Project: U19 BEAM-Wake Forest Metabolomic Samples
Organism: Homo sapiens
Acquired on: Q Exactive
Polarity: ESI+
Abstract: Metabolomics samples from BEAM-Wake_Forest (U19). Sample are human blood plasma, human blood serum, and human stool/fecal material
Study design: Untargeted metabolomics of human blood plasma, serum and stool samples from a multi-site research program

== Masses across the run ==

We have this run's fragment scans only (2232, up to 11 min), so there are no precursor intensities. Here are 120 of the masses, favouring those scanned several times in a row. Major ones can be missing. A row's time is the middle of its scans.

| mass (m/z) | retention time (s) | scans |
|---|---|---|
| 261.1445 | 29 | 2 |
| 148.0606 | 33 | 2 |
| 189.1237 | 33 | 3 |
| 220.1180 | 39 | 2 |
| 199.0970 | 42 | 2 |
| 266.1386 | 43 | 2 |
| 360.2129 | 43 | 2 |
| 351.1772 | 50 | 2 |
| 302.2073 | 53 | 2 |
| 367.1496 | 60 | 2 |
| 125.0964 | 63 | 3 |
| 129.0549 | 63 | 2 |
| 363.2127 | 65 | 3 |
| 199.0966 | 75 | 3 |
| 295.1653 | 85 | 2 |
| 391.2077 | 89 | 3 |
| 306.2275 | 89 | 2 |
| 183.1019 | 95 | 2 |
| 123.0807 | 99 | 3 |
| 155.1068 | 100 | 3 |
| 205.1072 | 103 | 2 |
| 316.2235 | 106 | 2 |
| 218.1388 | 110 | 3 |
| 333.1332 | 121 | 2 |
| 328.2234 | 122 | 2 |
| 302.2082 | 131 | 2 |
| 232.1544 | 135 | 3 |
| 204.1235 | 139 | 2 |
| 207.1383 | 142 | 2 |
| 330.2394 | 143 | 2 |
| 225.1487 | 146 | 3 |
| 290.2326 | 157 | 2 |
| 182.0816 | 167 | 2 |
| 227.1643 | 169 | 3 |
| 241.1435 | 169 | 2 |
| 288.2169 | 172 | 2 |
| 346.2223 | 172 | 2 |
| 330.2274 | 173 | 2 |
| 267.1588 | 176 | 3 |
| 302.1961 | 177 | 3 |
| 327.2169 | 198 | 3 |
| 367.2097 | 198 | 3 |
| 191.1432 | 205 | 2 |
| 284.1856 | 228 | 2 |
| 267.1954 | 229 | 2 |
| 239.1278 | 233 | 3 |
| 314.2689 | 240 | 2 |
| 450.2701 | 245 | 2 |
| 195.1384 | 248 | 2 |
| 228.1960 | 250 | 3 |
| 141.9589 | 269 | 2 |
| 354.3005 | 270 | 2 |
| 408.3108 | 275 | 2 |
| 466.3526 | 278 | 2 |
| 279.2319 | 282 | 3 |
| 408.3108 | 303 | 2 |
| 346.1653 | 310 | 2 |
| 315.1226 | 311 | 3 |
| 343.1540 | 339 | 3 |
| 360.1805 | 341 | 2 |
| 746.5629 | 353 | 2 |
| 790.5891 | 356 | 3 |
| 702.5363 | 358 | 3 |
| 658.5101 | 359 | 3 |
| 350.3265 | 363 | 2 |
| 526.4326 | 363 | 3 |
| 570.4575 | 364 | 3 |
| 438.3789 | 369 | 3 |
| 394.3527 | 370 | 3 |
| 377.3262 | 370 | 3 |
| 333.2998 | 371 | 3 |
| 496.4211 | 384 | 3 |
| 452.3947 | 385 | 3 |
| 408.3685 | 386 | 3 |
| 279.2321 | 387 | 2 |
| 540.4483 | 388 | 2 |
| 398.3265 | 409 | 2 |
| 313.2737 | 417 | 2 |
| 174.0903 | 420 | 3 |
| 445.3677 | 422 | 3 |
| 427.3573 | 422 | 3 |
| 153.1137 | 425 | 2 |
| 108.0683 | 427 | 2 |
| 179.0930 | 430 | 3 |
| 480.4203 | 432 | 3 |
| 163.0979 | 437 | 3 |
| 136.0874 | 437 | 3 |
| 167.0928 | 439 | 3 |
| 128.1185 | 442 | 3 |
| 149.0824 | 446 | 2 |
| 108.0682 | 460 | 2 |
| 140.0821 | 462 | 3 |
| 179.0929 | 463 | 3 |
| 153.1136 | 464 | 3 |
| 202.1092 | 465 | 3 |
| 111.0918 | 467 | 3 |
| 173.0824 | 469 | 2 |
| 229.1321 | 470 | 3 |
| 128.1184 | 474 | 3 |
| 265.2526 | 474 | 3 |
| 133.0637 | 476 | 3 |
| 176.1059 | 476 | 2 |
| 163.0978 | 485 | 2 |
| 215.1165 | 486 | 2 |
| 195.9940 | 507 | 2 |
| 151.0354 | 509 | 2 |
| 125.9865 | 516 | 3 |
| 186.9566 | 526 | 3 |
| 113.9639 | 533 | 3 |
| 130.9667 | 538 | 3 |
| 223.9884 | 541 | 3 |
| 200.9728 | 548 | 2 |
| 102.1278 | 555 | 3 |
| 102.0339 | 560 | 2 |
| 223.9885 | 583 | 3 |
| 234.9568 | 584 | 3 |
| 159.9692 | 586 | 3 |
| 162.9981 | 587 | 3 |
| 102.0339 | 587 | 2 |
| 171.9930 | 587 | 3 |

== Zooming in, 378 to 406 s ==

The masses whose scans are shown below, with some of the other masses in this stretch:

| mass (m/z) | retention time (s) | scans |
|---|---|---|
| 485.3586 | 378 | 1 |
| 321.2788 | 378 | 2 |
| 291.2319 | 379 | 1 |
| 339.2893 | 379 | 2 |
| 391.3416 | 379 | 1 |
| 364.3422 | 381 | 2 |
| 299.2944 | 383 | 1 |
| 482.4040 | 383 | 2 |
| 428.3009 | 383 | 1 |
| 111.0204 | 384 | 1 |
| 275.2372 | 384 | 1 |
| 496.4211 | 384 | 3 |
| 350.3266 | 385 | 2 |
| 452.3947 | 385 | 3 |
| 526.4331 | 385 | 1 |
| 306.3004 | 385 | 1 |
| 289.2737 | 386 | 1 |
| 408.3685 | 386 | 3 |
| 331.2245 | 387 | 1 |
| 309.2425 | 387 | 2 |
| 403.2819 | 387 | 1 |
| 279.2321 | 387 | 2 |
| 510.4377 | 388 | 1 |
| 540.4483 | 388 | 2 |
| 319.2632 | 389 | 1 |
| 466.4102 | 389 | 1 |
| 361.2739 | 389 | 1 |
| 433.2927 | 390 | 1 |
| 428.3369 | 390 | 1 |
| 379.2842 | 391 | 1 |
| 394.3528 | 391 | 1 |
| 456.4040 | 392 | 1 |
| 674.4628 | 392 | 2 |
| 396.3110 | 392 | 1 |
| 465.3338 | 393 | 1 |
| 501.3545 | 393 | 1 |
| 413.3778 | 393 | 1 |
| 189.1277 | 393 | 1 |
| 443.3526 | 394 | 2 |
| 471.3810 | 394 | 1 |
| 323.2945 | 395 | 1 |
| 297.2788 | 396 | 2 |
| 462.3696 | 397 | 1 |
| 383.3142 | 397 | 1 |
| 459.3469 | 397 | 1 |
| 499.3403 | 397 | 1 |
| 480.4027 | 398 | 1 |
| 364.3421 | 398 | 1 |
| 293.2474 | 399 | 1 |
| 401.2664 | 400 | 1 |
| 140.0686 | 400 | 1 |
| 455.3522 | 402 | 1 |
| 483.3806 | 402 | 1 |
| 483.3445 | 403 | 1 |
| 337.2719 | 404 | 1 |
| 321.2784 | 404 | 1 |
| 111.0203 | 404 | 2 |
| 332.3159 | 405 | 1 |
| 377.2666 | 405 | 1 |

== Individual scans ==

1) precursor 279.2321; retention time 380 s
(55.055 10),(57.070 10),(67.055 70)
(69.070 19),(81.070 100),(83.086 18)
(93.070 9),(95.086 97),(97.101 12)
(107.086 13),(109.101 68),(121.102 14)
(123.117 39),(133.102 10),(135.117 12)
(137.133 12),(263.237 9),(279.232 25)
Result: Ion formula C18H31O2+; adduct and structure open. (p = 1.00). Class: Fatty Acyls. May be an in-source fragment.
Peak formulas, by exact mass: m/z 55.055 C4H7+ | m/z 57.070 C4H9+ | m/z 67.055 C5H7+ | m/z 69.070 C5H9+ | m/z 81.070 C6H9+ loss of C12H22O2 | m/z 83.086 C6H11+ loss of C12H20O2 | m/z 93.070 C7H9+ loss of C11H22O2 | m/z 95.086 C7H11+ loss of C11H20O2 | m/z 97.101 C7H13+ loss of C11H18O2 | m/z 107.086 C8H11+ loss of C10H20O2 | m/z 109.101 C8H13+ loss of C10H18O2 | m/z 121.102 C9H13+ loss of C9H18O2 | m/z 123.117 C9H15+ loss of C9H16O2 | m/z 133.102 C10H13+ loss of C8H18O2 | m/z 135.117 C10H15+ loss of C8H16O2 | m/z 137.133 C10H17+ loss of C8H14O2 | m/z 279.232 C18H31O2+ (precursor)

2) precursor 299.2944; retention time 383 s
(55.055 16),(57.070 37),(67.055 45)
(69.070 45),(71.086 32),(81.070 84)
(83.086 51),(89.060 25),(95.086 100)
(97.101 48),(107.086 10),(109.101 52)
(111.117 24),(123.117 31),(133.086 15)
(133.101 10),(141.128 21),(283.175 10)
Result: Likely formula C19H38O2 ([M+H]+, ion C19H39O2+). (p = 0.84).
Peak formulas, by exact mass: m/z 55.055 C4H7+ | m/z 57.070 C4H9+ | m/z 67.055 C5H7+ | m/z 69.070 C5H9+ | m/z 71.086 C5H11+ | m/z 81.070 C6H9+ | m/z 83.086 C6H11+ | m/z 95.086 C7H11+ | m/z 97.101 C7H13+ | m/z 107.086 C8H11+ | m/z 109.101 C8H13+ | m/z 111.117 C8H15+ loss of C11H24O2 | m/z 123.117 C9H15+ | m/z 141.128 C9H17O+ loss of C10H22O
Chance of each structure for C19H38O2 [M+H]+: nonadec-10-ene-1,2-diol, CCCCCCCCC=CCCCCCCCC(O)CO 7% | 10-hydroxynonadecan-2-one, CCCCCCCCCC(O)CCCCCCCC(C)=O 5% | none of these 88%

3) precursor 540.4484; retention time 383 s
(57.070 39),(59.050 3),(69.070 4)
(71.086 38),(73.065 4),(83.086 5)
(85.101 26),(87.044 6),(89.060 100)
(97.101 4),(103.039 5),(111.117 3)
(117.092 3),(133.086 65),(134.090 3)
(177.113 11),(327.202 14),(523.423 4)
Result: Likely formula C28H58O8 ([M+NH4]+, ion C28H62NO8+). (p = 0.99). Class: Organooxygen compounds.
Peak formulas, by exact mass: m/z 57.070 C4H9+ | m/z 69.070 C5H9+ | m/z 71.086 C5H11+ | m/z 73.065 C4H9O+ | m/z 83.086 C6H11+ | m/z 85.101 C6H13+ | m/z 87.044 C4H7O2+ | m/z 97.101 C7H13+ | m/z 103.039 C4H7O3+ | m/z 327.202 C14H31O8+
Chance of each structure for C28H58O8 [M+NH4]+: CCCCCCCCCCCCCCOCCOCCOCCOCCOCCOCCOCCO 48% | none of these 52%

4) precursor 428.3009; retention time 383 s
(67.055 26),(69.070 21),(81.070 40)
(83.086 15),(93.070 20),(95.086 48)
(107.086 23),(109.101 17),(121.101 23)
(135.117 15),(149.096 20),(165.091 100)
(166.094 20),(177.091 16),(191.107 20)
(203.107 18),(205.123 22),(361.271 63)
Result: Likely formula C23H38O6 ([M+NH4]+, ion C23H42NO6+). (p = 0.95).
Peak formulas, by exact mass: m/z 67.055 C5H7+ | m/z 69.070 C5H9+ | m/z 81.070 C6H9+ | m/z 83.086 C6H11+ | m/z 93.070 C7H9+ | m/z 95.086 C7H11+ | m/z 107.086 C8H11+ | m/z 109.101 C8H13+ | m/z 121.101 C9H13+ | m/z 135.117 C10H15+ | m/z 149.096 C10H13O+ | m/z 165.091 C10H13O2+ | m/z 177.091 C11H13O2+ | m/z 191.107 C12H15O2+ | m/z 203.107 C13H15O2+ | m/z 205.123 C13H17O2+

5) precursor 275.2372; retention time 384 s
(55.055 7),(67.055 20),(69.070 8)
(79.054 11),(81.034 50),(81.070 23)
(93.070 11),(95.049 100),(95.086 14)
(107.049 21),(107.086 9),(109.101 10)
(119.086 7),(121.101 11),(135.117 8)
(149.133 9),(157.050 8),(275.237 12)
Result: Ion formula C19H31O+; adduct and structure open. (p = 0.99).
Peak formulas, by exact mass: m/z 55.055 C4H7+ | m/z 67.055 C5H7+ | m/z 69.070 C5H9+ | m/z 79.054 C6H7+ loss of C13H24O | m/z 81.034 C5H5O+ loss of C14H26 | m/z 81.070 C6H9+ loss of C13H22O | m/z 93.070 C7H9+ loss of C12H22O | m/z 95.049 C6H7O+ loss of C13H24 | m/z 95.086 C7H11+ loss of C12H20O | m/z 107.049 C7H7O+ loss of C12H24 | m/z 107.086 C8H11+ loss of C11H20O | m/z 109.101 C8H13+ loss of C11H18O | m/z 119.086 C9H11+ loss of C10H20O | m/z 121.101 C9H13+ loss of C10H18O | m/z 135.117 C10H15+ loss of C9H16O | m/z 149.133 C11H17+ loss of C8H14O | m/z 275.237 C19H31O+ (precursor)

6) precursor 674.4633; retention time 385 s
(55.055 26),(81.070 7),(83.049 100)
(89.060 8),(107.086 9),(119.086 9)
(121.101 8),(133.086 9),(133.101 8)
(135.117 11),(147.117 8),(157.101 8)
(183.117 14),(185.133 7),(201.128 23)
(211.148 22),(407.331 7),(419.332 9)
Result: Likely formula C39H60O8 ([M+NH4]+, ion C39H64NO8+). (p = 0.97).
Peak formulas, by exact mass: m/z 55.055 C4H7+ | m/z 81.070 C6H9+ | m/z 83.049 C5H7O+ | m/z 107.086 C8H11+ | m/z 119.086 C9H11+ | m/z 121.101 C9H13+ | m/z 133.101 C10H13+ | m/z 135.117 C10H15+ | m/z 147.117 C11H15+ | m/z 157.101 C12H13+ | m/z 183.117 C14H15+ | m/z 185.133 C14H17+ | m/z 201.128 C14H17O+ | m/z 211.148 C16H19+ | m/z 407.331 C29H43O+ | m/z 419.332 C30H43O+
Chance of each structure for C39H60O8 [M+NH4]+: CC=CC(=O)OCC12C(O)CC3(C)C(=CCC4C5(C)CCC(O)C(C)(COC(=O)C(C)=CC)C5CCC43C)C1CC(C)(C)C(O)C2O 6% | CC=C(C)C(=O)OC1C(O)C(C)(C)CC2C3=CCC4C5(C)CCC(O)C(C)(C)C5CCC4(C)C3(C)CC(OC(C)=O)C21COC(C)=O 5% | CC=C(C)C(=O)OC1C(OC(C)=O)C2(CO)C(OC(C)=O)CC3(C)C(=CCC4C5(C)CCC(O)C(C)(C)C5CCC43C)C2CC1(C)C (in silico) 5% | CC=C(C)C(=O)OC1C(OC(=O)C(C)=CC)C2(CO)C(CC1(C)C)C1=CCC3C4(C)CCC(O)C(C)C4CCC3(C)C1(C)C(O)C2O 3% | none of these 81%

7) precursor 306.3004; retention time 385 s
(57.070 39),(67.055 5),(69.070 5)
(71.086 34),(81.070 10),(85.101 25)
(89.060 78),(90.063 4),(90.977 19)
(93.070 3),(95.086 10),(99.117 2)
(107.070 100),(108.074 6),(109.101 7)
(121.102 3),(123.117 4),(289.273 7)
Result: Likely formula C17H36O3 ([M+NH4]+, ion C17H40NO3+). (p = 0.97). Class: Organooxygen compounds.
Peak formulas, by exact mass: m/z 57.070 C4H9+ | m/z 67.055 C5H7+ | m/z 69.070 C5H9+ | m/z 71.086 C5H11+ | m/z 81.070 C6H9+ | m/z 85.101 C6H13+ | m/z 95.086 C7H11+ | m/z 107.070 C4H11O3+ loss of C13H29N | m/z 109.101 C8H13+ | m/z 289.273 C17H37O3+ loss of NH3
Chance of each structure for C17H36O3 [M+NH4]+: 2-(2-tridecoxyethoxy)ethanol, CCCCCCCCCCCCCOCCOCCO 16% | none of these 84%

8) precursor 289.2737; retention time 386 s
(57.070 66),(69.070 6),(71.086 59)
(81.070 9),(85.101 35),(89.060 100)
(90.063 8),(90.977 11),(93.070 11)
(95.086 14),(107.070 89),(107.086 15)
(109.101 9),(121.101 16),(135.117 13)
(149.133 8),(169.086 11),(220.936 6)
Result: Appears at about the same time as scan 7, and together they fit one molecule, C17H36O3, as [M+NH4]+ there and [M+H]+ here. The ion is then C17H37O3+.
Peak formulas, by exact mass: m/z 57.070 C4H9+ | m/z 69.070 C5H9+ | m/z 71.086 C5H11+ | m/z 81.070 C6H9+ | m/z 85.101 C6H13+ | m/z 93.070 C7H9+ | m/z 95.086 C7H11+ | m/z 107.070 C4H11O3+ loss of C13H26 | m/z 107.086 C8H11+ | m/z 109.101 C8H13+ | m/z 121.101 C9H13+ | m/z 135.117 C10H15+ | m/z 149.133 C11H17+

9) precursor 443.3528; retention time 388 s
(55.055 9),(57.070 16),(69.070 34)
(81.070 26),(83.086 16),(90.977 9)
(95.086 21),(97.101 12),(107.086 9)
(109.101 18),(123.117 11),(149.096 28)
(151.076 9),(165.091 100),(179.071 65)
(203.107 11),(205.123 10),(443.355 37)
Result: Ion formula C29H47O3+; adduct and structure open. (p = 1.00). Class: Prenol lipids.
Peak formulas, by exact mass: m/z 55.055 C4H7+ | m/z 57.070 C4H9+ | m/z 69.070 C5H9+ | m/z 81.070 C6H9+ | m/z 83.086 C6H11+ | m/z 95.086 C7H11+ | m/z 97.101 C7H13+ | m/z 107.086 C8H11+ | m/z 109.101 C8H13+ | m/z 123.117 C9H15+ | m/z 149.096 C10H13O+ | m/z 151.076 C9H11O2+ | m/z 165.091 C10H13O2+ | m/z 179.071 C10H11O3+ | m/z 203.107 C13H15O2+ | m/z 205.123 C13H17O2+ | m/z 443.355 C29H47O3+ (precursor)

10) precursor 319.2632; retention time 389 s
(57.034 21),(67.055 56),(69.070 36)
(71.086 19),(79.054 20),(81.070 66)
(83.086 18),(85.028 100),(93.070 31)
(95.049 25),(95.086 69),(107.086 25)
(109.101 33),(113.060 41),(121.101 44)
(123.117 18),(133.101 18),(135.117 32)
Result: Ion formula C21H35O2+; adduct and structure open. (p = 1.00).
Peak formulas, by exact mass: m/z 57.034 C3H5O+ | m/z 67.055 C5H7+ | m/z 69.070 C5H9+ | m/z 71.086 C5H11+ | m/z 79.054 C6H7+ | m/z 81.070 C6H9+ | m/z 83.086 C6H11+ | m/z 85.028 C4H5O2+ | m/z 93.070 C7H9+ | m/z 95.049 C6H7O+ | m/z 95.086 C7H11+ | m/z 107.086 C8H11+ | m/z 109.101 C8H13+ | m/z 113.060 C6H9O2+ | m/z 121.101 C9H13+ loss of C12H22O2 | m/z 123.117 C9H15+ loss of C12H20O2 | m/z 133.101 C10H13+ loss of C11H22O2 | m/z 135.117 C10H15+ loss of C11H20O2

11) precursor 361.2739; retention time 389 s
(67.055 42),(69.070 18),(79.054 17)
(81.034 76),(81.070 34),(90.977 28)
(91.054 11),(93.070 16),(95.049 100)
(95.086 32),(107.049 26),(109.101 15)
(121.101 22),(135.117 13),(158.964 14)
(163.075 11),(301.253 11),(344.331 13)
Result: Ion formula C23H37O3+; adduct and structure open. (p = 0.99).
Peak formulas, by exact mass: m/z 67.055 C5H7+ | m/z 69.070 C5H9+ | m/z 79.054 C6H7+ | m/z 81.034 C5H5O+ | m/z 81.070 C6H9+ | m/z 91.054 C7H7+ | m/z 93.070 C7H9+ | m/z 95.049 C6H7O+ | m/z 95.086 C7H11+ | m/z 107.049 C7H7O+ | m/z 109.101 C8H13+ | m/z 121.101 C9H13+ | m/z 135.117 C10H15+ | m/z 163.075 C10H11O2+ loss of C13H26O | m/z 301.253 C21H33O+ loss of C2H4O2

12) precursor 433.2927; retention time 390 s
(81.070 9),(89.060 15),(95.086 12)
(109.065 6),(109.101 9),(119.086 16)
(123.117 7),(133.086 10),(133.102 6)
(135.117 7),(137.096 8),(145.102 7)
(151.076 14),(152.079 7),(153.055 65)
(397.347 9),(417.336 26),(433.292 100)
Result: Ion formula C24H42NaO5+; adduct and structure open. Another ion of the same compound would help confirm this. (p = 0.93).
Peak formulas, by exact mass: m/z 81.070 C6H9+ | m/z 95.086 C7H11+ | m/z 109.065 C7H9O+ | m/z 109.101 C8H13+ | m/z 119.086 C9H11+ | m/z 123.117 C9H15+ | m/z 133.102 C10H13+ | m/z 135.117 C10H15+ | m/z 137.096 C9H13O+ | m/z 145.102 C11H13+ | m/z 151.076 C9H11O2+ | m/z 153.055 C8H9O3+ | m/z 433.292 C24H42NaO5+ (precursor)

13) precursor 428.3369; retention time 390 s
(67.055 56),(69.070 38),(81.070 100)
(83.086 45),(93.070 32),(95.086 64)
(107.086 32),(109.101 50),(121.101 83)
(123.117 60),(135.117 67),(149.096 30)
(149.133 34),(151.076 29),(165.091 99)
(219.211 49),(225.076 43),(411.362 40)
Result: Ion formula C24H46NO5+; adduct and structure open. (p = 1.00).
Peak formulas, by exact mass: m/z 67.055 C5H7+ | m/z 69.070 C5H9+ | m/z 81.070 C6H9+ | m/z 83.086 C6H11+ | m/z 93.070 C7H9+ | m/z 95.086 C7H11+ | m/z 107.086 C8H11+ | m/z 109.101 C8H13+ | m/z 121.101 C9H13+ | m/z 123.117 C9H15+ | m/z 135.117 C10H15+ | m/z 149.096 C10H13O+ | m/z 149.133 C11H17+ | m/z 151.076 C9H11O2+ | m/z 165.091 C10H13O2+ | m/z 219.211 C16H27+

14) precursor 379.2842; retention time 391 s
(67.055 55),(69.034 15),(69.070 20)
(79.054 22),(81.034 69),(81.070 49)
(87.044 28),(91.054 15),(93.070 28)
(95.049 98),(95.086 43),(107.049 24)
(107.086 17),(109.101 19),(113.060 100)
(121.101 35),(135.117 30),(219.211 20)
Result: Ion formula probably C23H39O4+. (p = 0.71).
Peak formulas, by exact mass: m/z 67.055 C5H7+ | m/z 69.034 C4H5O+ | m/z 69.070 C5H9+ | m/z 79.054 C6H7+ | m/z 81.034 C5H5O+ | m/z 81.070 C6H9+ | m/z 87.044 C4H7O2+ | m/z 91.054 C7H7+ | m/z 93.070 C7H9+ | m/z 95.049 C6H7O+ | m/z 95.086 C7H11+ | m/z 107.049 C7H7O+ | m/z 107.086 C8H11+ | m/z 109.101 C8H13+ | m/z 113.060 C6H9O2+ | m/z 121.101 C9H13+ | m/z 135.117 C10H15+ | m/z 219.211 C16H27+ loss of C7H12O4

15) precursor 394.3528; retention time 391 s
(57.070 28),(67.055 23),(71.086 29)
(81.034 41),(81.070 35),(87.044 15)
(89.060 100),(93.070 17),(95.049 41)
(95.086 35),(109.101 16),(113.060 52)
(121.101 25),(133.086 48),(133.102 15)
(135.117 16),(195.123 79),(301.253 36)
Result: Likely formula C21H44O5 ([M+NH4]+, ion C21H48NO5+). This scan alone may not settle the call. (p = 0.91).
Peak formulas, by exact mass: m/z 57.070 C4H9+ | m/z 67.055 C5H7+ | m/z 71.086 C5H11+ | m/z 81.034 C5H5O+ | m/z 81.070 C6H9+ | m/z 87.044 C4H7O2+ | m/z 93.070 C7H9+ | m/z 95.049 C6H7O+ | m/z 95.086 C7H11+ | m/z 109.101 C8H13+ | m/z 113.060 C6H9O2+ | m/z 121.101 C9H13+ | m/z 133.102 C10H13+ | m/z 135.117 C10H15+ | m/z 195.123 C8H19O5+ loss of C13H29N
Chance of each structure for C21H44O5 [M+NH4]+: 2-[2-[2-(2-tridecoxyethoxy)ethoxy]ethoxy]ethanol, CCCCCCCCCCCCCOCCOCCOCCOCCO 12% | 2-[2-[2-(2-tridecan-7-yloxyethoxy)ethoxy]ethoxy]ethanol, CCCCCCC(CCCCCC)OCCOCCOCCOCCO 6% | CCCCCCCCCCCC(C)OCCOCCOCCOCCO (in silico) 4% | none of these 78%

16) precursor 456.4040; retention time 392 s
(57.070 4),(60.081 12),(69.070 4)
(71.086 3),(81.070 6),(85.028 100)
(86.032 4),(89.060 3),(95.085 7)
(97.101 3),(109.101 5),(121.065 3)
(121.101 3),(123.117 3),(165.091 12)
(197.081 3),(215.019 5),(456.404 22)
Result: Fragments are those of a acylcarnitine. Mass fits CAR 20:0, C27H53NO4, as [M+H]+.
Peak formulas, by exact mass: m/z 57.070 C4H9+ | m/z 60.081 C3H10N+ | m/z 69.070 C5H9+ | m/z 81.070 C6H9+ | m/z 85.028 C4H5O2+ | m/z 95.085 C7H11+ | m/z 109.101 C8H13+ | m/z 165.091 C10H13O2+ | m/z 456.404 C27H54NO4+ (precursor)

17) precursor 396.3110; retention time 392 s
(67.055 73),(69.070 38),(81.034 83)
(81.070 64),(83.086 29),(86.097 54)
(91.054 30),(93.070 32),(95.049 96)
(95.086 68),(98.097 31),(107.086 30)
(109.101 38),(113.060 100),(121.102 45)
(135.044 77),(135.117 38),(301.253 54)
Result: Ion formula C23H42NO4+; adduct and structure open. (p = 0.99).
Peak formulas, by exact mass: m/z 67.055 C5H7+ | m/z 69.070 C5H9+ | m/z 81.034 C5H5O+ | m/z 81.070 C6H9+ | m/z 83.086 C6H11+ | m/z 91.054 C7H7+ | m/z 93.070 C7H9+ | m/z 95.049 C6H7O+ | m/z 95.086 C7H11+ | m/z 107.086 C8H11+ | m/z 109.101 C8H13+ | m/z 113.060 C6H9O2+ | m/z 121.102 C9H13+ | m/z 135.044 C8H7O2+ | m/z 135.117 C10H15+ | m/z 301.253 C21H33O+

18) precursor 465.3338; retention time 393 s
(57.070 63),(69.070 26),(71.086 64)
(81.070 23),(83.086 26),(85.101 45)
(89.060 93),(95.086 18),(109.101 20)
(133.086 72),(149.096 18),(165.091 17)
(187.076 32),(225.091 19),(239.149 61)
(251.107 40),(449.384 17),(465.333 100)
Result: Ion formula C29H46NaO3+; adduct and structure open. Another ion of the same compound would help confirm this. (p = 0.96).
Peak formulas, by exact mass: m/z 57.070 C4H9+ | m/z 69.070 C5H9+ | m/z 71.086 C5H11+ | m/z 81.070 C6H9+ | m/z 83.086 C6H11+ | m/z 85.101 C6H13+ | m/z 95.086 C7H11+ | m/z 109.101 C8H13+ | m/z 149.096 C10H13O+ | m/z 165.091 C10H13O2+ | m/z 187.076 C12H11O2+ | m/z 465.333 C29H46NaO3+ (precursor)

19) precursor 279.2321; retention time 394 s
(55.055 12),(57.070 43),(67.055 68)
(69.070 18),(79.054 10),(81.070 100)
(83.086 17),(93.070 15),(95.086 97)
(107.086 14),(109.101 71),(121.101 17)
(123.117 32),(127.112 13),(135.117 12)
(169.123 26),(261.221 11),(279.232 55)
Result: Ion formula C18H31O2+; adduct and structure open. (p = 1.00). Class: Fatty Acyls.
Peak formulas, by exact mass: m/z 55.055 C4H7+ | m/z 57.070 C4H9+ | m/z 67.055 C5H7+ | m/z 69.070 C5H9+ | m/z 79.054 C6H7+ | m/z 81.070 C6H9+ loss of C12H22O2 | m/z 83.086 C6H11+ loss of C12H20O2 | m/z 93.070 C7H9+ loss of C11H22O2 | m/z 95.086 C7H11+ loss of C11H20O2 | m/z 107.086 C8H11+ loss of C10H20O2 | m/z 109.101 C8H13+ loss of C10H18O2 | m/z 121.101 C9H13+ loss of C9H18O2 | m/z 123.117 C9H15+ loss of C9H16O2 | m/z 127.112 C8H15O+ loss of C10H16O | m/z 135.117 C10H15+ loss of C8H16O2 | m/z 169.123 C10H17O2+ loss of C8H14 | m/z 261.221 C18H29O+ loss of H2O | m/z 279.232 C18H31O2+ (precursor)

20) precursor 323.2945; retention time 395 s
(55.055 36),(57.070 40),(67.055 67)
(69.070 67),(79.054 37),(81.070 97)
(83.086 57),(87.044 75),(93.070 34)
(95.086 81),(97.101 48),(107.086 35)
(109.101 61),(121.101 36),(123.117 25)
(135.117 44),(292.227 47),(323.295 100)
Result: Ion formula C21H39O2+; adduct and structure open. (p = 1.00). Class: Fatty Acyls.
Peak formulas, by exact mass: m/z 55.055 C4H7+ | m/z 57.070 C4H9+ | m/z 67.055 C5H7+ | m/z 69.070 C5H9+ | m/z 79.054 C6H7+ | m/z 81.070 C6H9+ | m/z 83.086 C6H11+ | m/z 87.044 C4H7O2+ | m/z 93.070 C7H9+ | m/z 95.086 C7H11+ | m/z 97.101 C7H13+ | m/z 107.086 C8H11+ | m/z 109.101 C8H13+ | m/z 121.101 C9H13+ | m/z 123.117 C9H15+ | m/z 135.117 C10H15+ loss of C11H24O2 | m/z 323.295 C21H39O2+ (precursor)

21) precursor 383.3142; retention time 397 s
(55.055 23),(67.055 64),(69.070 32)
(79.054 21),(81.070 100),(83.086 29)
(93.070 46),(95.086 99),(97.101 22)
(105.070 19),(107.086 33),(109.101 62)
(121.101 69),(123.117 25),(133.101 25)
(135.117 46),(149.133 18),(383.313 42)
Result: Ion formula C23H43O4+; adduct and structure open. (p = 0.98).
Peak formulas, by exact mass: m/z 55.055 C4H7+ | m/z 67.055 C5H7+ | m/z 69.070 C5H9+ | m/z 79.054 C6H7+ | m/z 81.070 C6H9+ | m/z 83.086 C6H11+ | m/z 93.070 C7H9+ | m/z 95.086 C7H11+ | m/z 97.101 C7H13+ | m/z 105.070 C8H9+ | m/z 107.086 C8H11+ | m/z 109.101 C8H13+ | m/z 121.101 C9H13+ | m/z 123.117 C9H15+ | m/z 133.101 C10H13+ | m/z 135.117 C10H15+ | m/z 149.133 C11H17+ | m/z 383.313 C23H43O4+ (precursor)
Chance of each structure for C23H42O4 [M+H]+: [(E,2S)-2-hydroxy-4-oxohenicos-12-enyl] acetate, CCCCCCCCC=CCCCCCCCC(=O)CC(O)COC(C)=O 10% | none of these 90%

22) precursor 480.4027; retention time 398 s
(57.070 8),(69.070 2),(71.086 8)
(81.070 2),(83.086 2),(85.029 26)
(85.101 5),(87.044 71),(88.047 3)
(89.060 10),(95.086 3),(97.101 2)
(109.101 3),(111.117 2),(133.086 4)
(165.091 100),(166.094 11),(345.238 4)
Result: Likely formula C29H50O4 ([M+NH4]+, ion C29H54NO4+). (p = 0.81).
Peak formulas, by exact mass: m/z 57.070 C4H9+ | m/z 71.086 C5H11+ | m/z 85.029 C4H5O2+ | m/z 85.101 C6H13+ | m/z 87.044 C4H7O2+ | m/z 165.091 C10H13O2+
Chance of each structure for C29H50O4 [M+NH4]+: Cc1c(C)c2c(c(C)c1O)CCC(C)(CCCC(C)CCCC(C)(O)CCCC(C)(C)O)O2 12% | none of these 88%

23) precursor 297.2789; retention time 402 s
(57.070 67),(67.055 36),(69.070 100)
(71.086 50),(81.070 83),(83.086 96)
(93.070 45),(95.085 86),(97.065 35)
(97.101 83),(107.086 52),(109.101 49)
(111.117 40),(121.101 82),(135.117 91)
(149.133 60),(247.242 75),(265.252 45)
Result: Ion formula C19H37O2+; adduct and structure open. (p = 1.00). Class: Fatty Acyls.
Peak formulas, by exact mass: m/z 57.070 C4H9+ | m/z 67.055 C5H7+ | m/z 69.070 C5H9+ | m/z 71.086 C5H11+ | m/z 81.070 C6H9+ | m/z 83.086 C6H11+ | m/z 93.070 C7H9+ | m/z 95.085 C7H11+ | m/z 97.065 C6H9O+ | m/z 97.101 C7H13+ | m/z 107.086 C8H11+ | m/z 109.101 C8H13+ loss of C11H24O2 | m/z 111.117 C8H15+ loss of C11H22O2 | m/z 121.101 C9H13+ | m/z 135.117 C10H15+ | m/z 149.133 C11H17+ | m/z 247.242 C18H31+ | m/z 265.252 C18H33O+ loss of CH4O

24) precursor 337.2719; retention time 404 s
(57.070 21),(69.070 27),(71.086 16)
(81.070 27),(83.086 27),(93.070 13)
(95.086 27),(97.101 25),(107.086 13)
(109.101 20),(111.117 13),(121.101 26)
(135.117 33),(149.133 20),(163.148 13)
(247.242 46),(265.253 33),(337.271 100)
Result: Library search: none. Formula: undetermined. Fragments with one fitting formula: 163.148 C12H19+, 135.117 C10H15+, 121.101 C9H13+, 111.117 C8H15+, 109.101 C8H13+, 107.086 C8H11+, 97.101 C7H13+, 95.086 C7H11+, 93.070 C7H9+, 83.086 C6H11+, 81.070 C6H9+, 71.086 C5H11+, 69.070 C5H9+, 57.070 C4H9+.

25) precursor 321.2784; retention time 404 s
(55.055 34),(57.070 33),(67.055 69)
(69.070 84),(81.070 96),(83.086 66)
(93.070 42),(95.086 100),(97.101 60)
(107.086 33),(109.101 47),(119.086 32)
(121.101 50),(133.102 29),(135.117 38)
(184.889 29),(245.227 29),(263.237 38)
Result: Ion formula C21H37O2+; adduct and structure open. (p = 1.00).
Peak formulas, by exact mass: m/z 55.055 C4H7+ | m/z 57.070 C4H9+ | m/z 67.055 C5H7+ | m/z 69.070 C5H9+ | m/z 81.070 C6H9+ | m/z 83.086 C6H11+ | m/z 93.070 C7H9+ | m/z 95.086 C7H11+ | m/z 97.101 C7H13+ | m/z 107.086 C8H11+ | m/z 109.101 C8H13+ | m/z 119.086 C9H11+ | m/z 121.101 C9H13+ | m/z 133.102 C10H13+ loss of C11H24O2 | m/z 135.117 C10H15+ loss of C11H22O2 | m/z 245.227 C18H29+ loss of C3H8O2 | m/z 263.237 C18H31O+ loss of C3H6O

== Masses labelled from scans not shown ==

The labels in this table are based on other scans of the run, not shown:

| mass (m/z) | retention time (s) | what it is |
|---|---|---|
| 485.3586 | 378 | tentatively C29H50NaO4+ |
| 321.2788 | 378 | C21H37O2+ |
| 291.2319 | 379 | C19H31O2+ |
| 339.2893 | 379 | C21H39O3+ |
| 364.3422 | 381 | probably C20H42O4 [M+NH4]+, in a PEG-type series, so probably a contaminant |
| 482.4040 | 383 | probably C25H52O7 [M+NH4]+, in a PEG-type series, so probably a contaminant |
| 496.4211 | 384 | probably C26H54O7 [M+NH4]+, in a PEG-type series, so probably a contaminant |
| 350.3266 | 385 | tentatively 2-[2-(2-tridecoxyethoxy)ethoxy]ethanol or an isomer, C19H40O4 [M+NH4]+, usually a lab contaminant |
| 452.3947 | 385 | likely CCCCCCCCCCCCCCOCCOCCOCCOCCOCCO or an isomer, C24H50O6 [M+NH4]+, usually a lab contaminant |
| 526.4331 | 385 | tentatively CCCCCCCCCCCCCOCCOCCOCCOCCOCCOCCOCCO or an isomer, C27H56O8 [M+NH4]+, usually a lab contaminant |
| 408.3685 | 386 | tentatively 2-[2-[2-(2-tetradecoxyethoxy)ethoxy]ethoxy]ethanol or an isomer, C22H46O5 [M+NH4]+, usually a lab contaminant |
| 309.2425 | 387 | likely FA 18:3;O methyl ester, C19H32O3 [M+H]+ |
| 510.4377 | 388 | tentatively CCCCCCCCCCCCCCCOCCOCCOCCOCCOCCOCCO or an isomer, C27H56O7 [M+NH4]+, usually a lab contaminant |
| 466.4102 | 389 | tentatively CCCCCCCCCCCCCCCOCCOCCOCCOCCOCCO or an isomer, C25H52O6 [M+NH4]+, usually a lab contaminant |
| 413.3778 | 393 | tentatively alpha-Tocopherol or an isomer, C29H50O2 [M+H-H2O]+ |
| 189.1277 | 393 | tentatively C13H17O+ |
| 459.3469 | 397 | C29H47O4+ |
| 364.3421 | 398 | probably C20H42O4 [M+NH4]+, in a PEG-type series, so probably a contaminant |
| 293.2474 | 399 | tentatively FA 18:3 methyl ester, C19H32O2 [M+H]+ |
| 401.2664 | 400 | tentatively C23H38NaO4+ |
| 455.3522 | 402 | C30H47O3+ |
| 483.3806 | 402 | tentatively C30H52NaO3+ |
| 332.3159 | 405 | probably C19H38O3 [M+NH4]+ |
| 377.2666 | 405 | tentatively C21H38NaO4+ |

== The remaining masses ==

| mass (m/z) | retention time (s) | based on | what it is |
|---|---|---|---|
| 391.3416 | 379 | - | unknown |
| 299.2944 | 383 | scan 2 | probably C19H38O2 [M+H]+ |
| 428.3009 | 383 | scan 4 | probably C23H38O6 [M+NH4]+ |
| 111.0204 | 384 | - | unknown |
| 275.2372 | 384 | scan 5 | C19H31O+ |
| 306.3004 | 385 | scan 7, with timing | probably [M+NH4]+ of the molecule that gives 289.2737 (C17H36O3) |
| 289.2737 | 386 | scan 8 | probably C17H36O3 [M+H]+ |
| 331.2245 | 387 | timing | probably [M+Na]+ of the molecule that gives 309.2425 (likely FA 18:3;O methyl ester) |
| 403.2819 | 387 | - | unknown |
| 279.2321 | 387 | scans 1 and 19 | C18H31O2+ |
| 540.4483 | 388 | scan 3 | probably C28H58O8 [M+NH4]+, in a PEG-type series, so probably a contaminant |
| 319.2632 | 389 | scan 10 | C21H35O2+ |
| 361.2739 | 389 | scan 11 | C23H37O3+ |
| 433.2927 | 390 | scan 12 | probably C24H42NaO5+ |
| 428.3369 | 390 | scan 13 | C24H46NO5+ |
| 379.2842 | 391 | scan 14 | tentatively C23H39O4+ |
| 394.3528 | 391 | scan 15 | probably C21H44O5 [M+NH4]+, in a PEG-type series, so probably a contaminant |
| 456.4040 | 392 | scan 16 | CAR 20:0, C27H53NO4 [M+H]+ |
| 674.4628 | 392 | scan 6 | probably C39H60O8 [M+NH4]+ |
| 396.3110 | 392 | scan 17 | C23H42NO4+ |
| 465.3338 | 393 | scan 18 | probably C29H46NaO3+ |
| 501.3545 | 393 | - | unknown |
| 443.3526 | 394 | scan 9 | C29H47O3+ |
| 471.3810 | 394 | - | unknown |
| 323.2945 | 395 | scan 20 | C21H39O2+ |
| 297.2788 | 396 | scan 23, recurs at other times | C19H37O2+ (perhaps background, or a peak's tail) |
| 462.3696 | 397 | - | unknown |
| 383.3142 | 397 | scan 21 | C23H43O4+ |
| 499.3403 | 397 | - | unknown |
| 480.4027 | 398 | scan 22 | probably C29H50O4 [M+NH4]+ |
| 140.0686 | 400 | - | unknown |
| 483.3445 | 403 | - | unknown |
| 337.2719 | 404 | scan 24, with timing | probably [M+Na]+ of the molecule that gives 332.3159 (C19H38O3) |
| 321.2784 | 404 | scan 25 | C21H37O2+ |
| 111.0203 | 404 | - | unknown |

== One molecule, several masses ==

- At 386 s, 2 masses probably come from one molecule, C17H36O3: 289.2737 [M+H]+ and 306.3004 [M+NH4]+.
- At 387 s, 2 masses probably come from one molecule, likely FA 18:3;O methyl ester (C19H32O3): 309.2425 [M+H]+ and 331.2245 [M+Na]+.
- At 405 s, 2 masses probably come from one molecule, C19H38O3: 332.3159 [M+NH4]+ and 337.2719 [M+Na]+.